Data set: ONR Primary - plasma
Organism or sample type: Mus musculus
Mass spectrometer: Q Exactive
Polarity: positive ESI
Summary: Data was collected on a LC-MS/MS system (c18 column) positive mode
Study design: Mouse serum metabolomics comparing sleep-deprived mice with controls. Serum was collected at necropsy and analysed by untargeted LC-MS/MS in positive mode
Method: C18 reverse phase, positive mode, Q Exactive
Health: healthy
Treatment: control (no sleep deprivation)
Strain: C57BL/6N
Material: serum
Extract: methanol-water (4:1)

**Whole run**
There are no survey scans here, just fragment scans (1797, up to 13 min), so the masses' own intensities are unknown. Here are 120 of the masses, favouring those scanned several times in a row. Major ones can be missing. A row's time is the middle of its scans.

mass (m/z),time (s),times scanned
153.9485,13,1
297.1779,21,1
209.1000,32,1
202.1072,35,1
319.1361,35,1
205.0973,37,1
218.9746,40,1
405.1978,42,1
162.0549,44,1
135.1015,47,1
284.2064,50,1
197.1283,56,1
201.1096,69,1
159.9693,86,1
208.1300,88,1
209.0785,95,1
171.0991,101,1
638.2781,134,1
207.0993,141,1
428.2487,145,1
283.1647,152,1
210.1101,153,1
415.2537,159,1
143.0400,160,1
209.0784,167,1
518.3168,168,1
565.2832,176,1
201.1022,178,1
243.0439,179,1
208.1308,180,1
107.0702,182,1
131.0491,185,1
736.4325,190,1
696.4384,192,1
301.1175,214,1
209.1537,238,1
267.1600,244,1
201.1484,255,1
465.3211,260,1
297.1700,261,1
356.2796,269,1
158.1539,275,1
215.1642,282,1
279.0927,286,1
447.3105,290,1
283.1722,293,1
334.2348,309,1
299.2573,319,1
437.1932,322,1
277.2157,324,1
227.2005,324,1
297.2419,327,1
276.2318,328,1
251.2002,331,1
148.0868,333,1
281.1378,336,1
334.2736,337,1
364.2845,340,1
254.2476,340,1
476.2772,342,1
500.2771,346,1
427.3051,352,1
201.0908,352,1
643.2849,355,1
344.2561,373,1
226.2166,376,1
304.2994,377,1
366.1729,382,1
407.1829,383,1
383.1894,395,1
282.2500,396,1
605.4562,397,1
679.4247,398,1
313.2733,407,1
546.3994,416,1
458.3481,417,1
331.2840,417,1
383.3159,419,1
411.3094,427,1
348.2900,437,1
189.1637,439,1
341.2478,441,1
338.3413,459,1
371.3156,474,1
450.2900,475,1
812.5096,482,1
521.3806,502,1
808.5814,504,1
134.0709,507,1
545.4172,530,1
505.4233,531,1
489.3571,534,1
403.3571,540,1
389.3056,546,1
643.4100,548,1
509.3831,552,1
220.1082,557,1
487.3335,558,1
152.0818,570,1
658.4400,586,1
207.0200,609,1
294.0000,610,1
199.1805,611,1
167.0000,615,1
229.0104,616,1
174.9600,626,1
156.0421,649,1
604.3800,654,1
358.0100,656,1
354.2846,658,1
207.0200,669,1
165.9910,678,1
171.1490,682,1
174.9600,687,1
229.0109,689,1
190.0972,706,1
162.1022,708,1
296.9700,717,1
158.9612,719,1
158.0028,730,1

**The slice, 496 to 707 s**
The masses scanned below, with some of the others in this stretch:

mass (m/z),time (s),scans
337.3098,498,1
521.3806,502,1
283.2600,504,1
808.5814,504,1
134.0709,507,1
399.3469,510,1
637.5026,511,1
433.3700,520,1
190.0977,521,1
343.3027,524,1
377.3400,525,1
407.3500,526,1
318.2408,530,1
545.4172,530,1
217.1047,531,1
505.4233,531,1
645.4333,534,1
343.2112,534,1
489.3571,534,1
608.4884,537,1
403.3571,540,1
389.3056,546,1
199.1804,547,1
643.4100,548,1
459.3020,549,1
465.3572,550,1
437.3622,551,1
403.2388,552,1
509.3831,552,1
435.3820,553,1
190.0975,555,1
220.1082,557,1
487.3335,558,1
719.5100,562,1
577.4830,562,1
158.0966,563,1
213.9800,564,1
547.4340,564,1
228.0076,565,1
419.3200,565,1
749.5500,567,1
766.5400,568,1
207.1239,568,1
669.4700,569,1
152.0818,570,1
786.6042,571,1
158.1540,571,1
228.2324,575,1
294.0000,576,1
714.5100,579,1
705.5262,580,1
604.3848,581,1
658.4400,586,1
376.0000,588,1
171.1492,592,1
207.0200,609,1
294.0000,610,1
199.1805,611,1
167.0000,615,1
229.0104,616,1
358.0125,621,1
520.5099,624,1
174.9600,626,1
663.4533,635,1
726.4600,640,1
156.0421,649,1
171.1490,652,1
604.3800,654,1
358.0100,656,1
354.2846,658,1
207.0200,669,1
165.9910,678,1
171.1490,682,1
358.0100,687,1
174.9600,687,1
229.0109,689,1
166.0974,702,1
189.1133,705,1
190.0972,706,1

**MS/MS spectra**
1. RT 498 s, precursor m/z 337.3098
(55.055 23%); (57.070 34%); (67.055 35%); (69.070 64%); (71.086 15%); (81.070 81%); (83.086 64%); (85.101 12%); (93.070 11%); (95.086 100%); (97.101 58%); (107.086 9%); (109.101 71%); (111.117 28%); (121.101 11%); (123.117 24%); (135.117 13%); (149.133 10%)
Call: Peaks explained: 95.086 C7H11+, 81.070 C6H9+. The ion is C22H41O2+. (p = 1.00)

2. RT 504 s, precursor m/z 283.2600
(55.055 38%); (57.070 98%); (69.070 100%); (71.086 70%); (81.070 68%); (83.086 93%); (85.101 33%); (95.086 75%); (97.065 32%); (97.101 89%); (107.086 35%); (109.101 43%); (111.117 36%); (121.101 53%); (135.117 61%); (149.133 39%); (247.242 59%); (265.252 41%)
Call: Assigned product ions: 83.086 C6H11+, 69.070 C5H9+, 57.070 C4H9+. Best ion formula, uncertain: C18H35O2+. (p = 0.80)

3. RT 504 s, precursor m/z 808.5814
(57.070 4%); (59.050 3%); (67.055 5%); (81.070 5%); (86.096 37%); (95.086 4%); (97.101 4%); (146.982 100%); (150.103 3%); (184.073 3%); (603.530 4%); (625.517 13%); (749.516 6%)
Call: Peaks explained: 146.982 C2H5NaO4P+, 86.096 C5H12N+. C44H84NNaO8P+; most likely C44H84NO8P as [M+Na]+. No structure assigned. (p = 0.71) Class: Glycerophospholipids.

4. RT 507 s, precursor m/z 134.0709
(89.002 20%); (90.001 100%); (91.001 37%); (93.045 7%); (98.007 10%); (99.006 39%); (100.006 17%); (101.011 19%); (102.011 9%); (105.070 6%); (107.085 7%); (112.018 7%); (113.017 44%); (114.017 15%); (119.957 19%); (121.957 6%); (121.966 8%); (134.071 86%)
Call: Best ion formula, uncertain: C7H8N3+. Possibly formed in the source. Some main peaks are unassigned, so the spectrum may be mixed.

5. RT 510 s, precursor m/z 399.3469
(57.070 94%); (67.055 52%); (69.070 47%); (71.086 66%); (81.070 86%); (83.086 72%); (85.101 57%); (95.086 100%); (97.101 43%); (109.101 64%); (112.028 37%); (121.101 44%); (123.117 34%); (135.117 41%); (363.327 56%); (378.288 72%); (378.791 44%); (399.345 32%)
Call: Fragments: 95.086 C7H11+, 81.070 C6H9+, 57.070 C4H9+. C24H47O4+; most likely C24H46O4 as [M+H]+. No structure assigned. (p = 0.98).
Candidates for C24H46O4 [M+H]+, with the chance of each:
Tetracosanedioic acid, O=C(O)CCCCCCCCCCCCCCCCCCCCCCC(=O)O (0.50)
not listed (0.50)

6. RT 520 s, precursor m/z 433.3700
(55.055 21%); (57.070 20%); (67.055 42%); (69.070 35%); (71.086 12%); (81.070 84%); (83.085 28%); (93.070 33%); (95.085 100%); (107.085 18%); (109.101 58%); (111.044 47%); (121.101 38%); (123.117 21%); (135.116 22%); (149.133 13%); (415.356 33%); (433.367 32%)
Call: By mass alone: 111.044 C6H7O2+, 109.101 C8H13+, 95.085 C7H11+, 81.070 C6H9+, 67.055 C5H7+. Tentative formulas, best first: C25H53O3S+ 0.56. The first would be C25H52O3S as [M+H]+. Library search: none.

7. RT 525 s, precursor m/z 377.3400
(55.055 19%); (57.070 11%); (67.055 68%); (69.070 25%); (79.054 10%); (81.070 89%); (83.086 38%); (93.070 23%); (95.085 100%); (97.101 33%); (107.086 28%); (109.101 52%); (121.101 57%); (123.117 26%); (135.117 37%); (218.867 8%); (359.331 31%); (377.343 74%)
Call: Fragments: 121.101 C9H13+, 95.085 C7H11+, 81.070 C6H9+, 67.055 C5H7+. The ion is C25H45O2+. (p = 1.00) Class: Fatty Acyls.

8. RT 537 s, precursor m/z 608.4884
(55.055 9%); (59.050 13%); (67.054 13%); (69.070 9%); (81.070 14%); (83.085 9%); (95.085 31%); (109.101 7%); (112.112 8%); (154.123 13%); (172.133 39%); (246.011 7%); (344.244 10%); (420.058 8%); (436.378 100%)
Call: Assigned ions: 436.378 C27H50NO3+, 172.133 C9H18NO2+, 95.085 C7H11+. The ion is best explained as C36H66NO6+.

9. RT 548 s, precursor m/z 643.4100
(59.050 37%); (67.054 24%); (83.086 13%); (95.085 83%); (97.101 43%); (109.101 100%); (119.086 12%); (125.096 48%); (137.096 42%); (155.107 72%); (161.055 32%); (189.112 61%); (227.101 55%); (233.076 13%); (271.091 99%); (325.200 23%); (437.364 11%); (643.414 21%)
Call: By mass alone: 155.107 C9H15O2+, 125.096 C8H13O+, 109.101 C8H13+, 97.101 C7H13+, 95.085 C7H11+. No confident formula. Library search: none.

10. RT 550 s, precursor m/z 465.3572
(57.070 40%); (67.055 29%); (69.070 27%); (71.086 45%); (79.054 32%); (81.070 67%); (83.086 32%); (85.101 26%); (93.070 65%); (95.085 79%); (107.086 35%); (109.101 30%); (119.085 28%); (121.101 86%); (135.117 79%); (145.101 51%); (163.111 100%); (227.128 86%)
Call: Peaks explained: 227.128 C12H19O4+, 163.111 C11H15O+, 135.117 C10H15+, 121.101 C9H13+. The ion is C28H49O5+. (p = 0.97)

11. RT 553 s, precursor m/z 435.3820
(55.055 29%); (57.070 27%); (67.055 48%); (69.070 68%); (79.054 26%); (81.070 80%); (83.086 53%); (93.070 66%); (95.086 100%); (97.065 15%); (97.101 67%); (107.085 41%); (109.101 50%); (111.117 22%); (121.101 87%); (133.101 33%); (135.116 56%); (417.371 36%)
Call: Assigned ions: 121.101 C9H13+, 95.086 C7H11+, 81.070 C6H9+, 69.070 C5H9+. The ion is C28H51O3+. (p = 0.98)

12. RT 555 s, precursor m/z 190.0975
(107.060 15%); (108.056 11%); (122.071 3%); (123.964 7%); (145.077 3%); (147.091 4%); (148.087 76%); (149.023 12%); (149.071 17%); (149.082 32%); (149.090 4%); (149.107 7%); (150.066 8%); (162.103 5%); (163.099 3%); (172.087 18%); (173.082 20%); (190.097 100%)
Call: Assigned product ions: 172.087 C10H10N3+, 149.071 C8H9N2O+, 148.087 C8H10N3+. The ion is C10H12N3O+. (p = 1.00)

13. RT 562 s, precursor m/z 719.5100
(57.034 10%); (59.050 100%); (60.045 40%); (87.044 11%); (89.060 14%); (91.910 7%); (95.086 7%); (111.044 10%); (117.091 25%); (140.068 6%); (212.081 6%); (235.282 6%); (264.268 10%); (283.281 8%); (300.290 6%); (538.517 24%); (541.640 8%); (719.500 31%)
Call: By mass alone: 117.091 C6H13O2+, 89.060 C4H9O2+, 87.044 C4H7O2+, 60.045 C2H6NO+, 59.050 C3H7O+. No confident formula. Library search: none.

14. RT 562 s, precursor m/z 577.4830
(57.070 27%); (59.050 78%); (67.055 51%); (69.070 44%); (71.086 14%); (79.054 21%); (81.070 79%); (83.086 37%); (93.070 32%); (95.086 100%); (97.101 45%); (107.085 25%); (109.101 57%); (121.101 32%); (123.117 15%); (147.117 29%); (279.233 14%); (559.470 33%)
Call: Best ion formula, uncertain: C36H65O5+. This ion alone may not settle the call. (p = 0.65)

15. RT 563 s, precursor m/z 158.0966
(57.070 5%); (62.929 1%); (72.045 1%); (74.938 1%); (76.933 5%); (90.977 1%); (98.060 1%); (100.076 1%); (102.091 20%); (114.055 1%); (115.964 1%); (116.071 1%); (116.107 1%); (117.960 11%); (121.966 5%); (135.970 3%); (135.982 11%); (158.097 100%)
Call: No confident formula. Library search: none.

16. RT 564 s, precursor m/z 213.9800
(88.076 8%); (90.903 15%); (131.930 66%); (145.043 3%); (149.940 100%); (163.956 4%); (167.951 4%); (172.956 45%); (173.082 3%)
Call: Likely inorganic or metal-containing ion. (p = 0.80)

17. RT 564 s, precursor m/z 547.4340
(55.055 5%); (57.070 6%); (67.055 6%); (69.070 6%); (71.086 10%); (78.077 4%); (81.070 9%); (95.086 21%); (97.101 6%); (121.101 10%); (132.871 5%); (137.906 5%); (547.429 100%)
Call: Tentative formulas, best first: C34H59O5+ 0.54. Assuming C34H59O5+: peaks explained: 121.101 C9H13+, 95.086 C7H11+. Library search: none.

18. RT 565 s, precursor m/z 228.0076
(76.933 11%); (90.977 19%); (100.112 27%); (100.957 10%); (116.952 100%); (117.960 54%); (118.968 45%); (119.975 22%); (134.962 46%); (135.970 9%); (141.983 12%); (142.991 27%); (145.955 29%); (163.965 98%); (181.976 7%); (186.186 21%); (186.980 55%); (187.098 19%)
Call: Likely inorganic or metal-containing ion. (p = 0.80)

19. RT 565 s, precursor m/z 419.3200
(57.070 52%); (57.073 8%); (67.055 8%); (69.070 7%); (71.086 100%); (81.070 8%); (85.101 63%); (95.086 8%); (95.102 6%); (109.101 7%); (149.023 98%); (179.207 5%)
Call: By mass alone: 95.086 C7H11+, 85.101 C6H13+, 71.086 C5H11+, 67.055 C5H7+, 57.070 C4H9+. No confident formula. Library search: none.

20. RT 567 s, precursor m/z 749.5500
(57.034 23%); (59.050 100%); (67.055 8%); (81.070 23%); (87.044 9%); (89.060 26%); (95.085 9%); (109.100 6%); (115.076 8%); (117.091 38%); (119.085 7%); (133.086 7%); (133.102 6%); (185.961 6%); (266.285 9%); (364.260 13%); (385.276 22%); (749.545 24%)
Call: By mass alone: 117.091 C6H13O2+, 89.060 C4H9O2+, 81.070 C6H9+, 59.050 C3H7O+, 57.034 C3H5O+. Often a marker: 89.060 (polyethylene glycol unit); isomers are possible. Tentative formulas, best first: C39H77N2O11+ 0.11. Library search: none.

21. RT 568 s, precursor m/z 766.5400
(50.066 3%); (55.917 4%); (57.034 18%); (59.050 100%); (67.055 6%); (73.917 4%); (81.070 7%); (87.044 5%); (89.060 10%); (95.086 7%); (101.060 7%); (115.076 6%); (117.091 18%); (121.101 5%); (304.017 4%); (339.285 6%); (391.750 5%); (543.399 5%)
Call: The ion is C43H77NO8P+. (p = 0.92) Class: Glycerophospholipids.

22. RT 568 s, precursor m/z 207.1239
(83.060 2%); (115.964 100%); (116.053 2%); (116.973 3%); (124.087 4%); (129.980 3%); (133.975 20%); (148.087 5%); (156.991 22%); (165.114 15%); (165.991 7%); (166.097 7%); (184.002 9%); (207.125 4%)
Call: Losses from the precursor: C2H2O to 165.114. The ion is C10H15N4O+. This ion alone may not settle the call. Some main peaks are unassigned, so the spectrum may be mixed.

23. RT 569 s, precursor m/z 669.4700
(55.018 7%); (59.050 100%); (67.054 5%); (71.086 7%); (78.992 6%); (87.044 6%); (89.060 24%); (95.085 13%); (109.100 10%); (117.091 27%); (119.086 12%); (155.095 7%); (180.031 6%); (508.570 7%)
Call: By mass alone: 119.086 C9H11+, 117.091 C6H13O2+, 95.085 C7H11+, 89.060 C4H9O2+, 59.050 C3H7O+. Often a marker: 89.060 (polyethylene glycol unit); isomers are possible. Tentative formulas, best first: C39H66NaO7+ 0.41; C41H65O7+ 0.11. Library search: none.

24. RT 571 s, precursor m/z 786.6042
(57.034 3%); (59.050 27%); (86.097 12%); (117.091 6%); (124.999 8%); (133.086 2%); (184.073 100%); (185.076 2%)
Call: Assigned ions: 184.073 C5H15NO4P+, 124.999 C2H6O4P+, 117.091 C6H13O2+, 86.097 C5H12N+, 59.050 C3H7O+. The ion is C44H85NO8P+. (p = 0.98) Class: Glycerophospholipids.

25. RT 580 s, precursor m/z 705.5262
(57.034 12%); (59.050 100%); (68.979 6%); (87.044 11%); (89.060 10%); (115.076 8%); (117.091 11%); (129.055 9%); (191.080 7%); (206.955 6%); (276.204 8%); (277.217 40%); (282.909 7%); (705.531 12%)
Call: The ion is C40H74NaO8+. This ion alone may not settle the call. (p = 0.91)

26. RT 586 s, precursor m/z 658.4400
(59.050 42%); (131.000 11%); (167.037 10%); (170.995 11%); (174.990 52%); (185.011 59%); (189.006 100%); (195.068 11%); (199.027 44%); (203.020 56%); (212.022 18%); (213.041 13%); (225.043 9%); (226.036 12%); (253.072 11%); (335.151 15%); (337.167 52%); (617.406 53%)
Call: By mass alone: 59.050 C3H7O+. No confident formula. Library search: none.

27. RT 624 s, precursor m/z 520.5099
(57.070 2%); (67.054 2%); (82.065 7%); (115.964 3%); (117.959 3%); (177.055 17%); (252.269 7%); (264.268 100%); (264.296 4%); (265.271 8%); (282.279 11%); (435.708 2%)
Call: Assigned product ions: 282.279 C18H36NO+, 264.268 C18H34N+, 252.269 C17H34N+, 82.065 C5H8N+. Level 3: Cer 18:1;O2/16:0 | C34H67NO3 | [M+H-H2O]+.

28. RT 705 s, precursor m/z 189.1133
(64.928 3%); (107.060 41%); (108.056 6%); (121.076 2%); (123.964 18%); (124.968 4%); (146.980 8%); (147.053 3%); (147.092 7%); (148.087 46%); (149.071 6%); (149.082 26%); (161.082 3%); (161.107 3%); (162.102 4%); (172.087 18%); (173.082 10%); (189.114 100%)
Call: Fragments: 172.087 C10H10N3+, 149.082 C7H9N4+, 148.087 C8H10N3+, 107.060 C6H7N2+. The ion is C10H13N4+. Possibly formed in the source. (p = 1.00)

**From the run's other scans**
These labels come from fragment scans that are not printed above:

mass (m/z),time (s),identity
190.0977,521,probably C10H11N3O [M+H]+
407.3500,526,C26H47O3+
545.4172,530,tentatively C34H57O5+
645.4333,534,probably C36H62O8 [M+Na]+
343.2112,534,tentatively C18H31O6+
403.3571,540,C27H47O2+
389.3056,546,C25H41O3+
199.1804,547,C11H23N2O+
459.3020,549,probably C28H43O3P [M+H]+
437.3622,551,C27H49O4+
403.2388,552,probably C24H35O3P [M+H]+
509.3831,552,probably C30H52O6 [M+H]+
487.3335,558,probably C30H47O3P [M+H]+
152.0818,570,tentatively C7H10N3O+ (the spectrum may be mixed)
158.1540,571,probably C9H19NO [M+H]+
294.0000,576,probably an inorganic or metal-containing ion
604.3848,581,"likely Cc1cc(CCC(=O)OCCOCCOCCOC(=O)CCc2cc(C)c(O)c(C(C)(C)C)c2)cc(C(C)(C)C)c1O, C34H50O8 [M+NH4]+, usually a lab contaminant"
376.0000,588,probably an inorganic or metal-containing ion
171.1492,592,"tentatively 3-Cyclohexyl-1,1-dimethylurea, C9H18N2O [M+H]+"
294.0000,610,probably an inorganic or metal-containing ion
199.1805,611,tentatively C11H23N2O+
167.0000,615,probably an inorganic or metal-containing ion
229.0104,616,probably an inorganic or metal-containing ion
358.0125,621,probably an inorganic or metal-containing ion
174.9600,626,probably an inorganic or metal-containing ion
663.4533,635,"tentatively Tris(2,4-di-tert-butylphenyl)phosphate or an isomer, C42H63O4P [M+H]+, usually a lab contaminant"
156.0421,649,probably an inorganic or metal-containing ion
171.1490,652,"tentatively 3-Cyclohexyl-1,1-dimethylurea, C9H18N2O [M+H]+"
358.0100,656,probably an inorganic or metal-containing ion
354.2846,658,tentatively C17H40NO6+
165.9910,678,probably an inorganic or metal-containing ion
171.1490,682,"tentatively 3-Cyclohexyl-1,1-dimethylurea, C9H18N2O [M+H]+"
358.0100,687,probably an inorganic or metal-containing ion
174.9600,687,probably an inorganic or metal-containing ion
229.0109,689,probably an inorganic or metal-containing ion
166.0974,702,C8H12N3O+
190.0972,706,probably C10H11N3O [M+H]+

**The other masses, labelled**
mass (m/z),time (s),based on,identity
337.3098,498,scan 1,C22H41O2+
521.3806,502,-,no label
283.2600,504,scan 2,tentatively C18H35O2+
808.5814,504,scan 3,probably C44H84NO8P [M+Na]+
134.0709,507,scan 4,tentatively C7H8N3+ (the spectrum may be mixed)
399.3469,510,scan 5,probably C24H46O4 [M+H]+
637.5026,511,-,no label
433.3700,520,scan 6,no label
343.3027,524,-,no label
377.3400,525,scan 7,C25H45O2+
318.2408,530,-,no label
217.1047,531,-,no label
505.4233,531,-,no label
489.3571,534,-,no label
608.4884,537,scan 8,C36H66NO6+
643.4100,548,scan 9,no label
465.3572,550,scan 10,C28H49O5+
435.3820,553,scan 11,C28H51O3+
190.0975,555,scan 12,C10H12N3O+
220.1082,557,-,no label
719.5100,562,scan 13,no label
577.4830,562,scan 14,tentatively C36H65O5+
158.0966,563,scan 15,no label
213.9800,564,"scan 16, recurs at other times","probably an inorganic or metal-containing ion (perhaps background, or a peak's tail)"
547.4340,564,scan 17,no label
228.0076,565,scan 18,probably an inorganic or metal-containing ion
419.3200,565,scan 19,no label
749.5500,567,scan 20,no label
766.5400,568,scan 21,C43H77NO8P+
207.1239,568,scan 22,probably C10H15N4O+ (the spectrum may be mixed)
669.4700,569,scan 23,no label
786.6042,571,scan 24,C44H85NO8P+
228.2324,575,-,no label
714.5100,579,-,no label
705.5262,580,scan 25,probably C40H74NaO8+
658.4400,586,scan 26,no label
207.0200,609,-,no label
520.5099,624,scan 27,"Cer 18:1;O2/16:0, C34H67NO3 [M+H-H2O]+"
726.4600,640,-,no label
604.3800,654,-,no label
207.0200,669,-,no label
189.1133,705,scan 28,C10H13N4+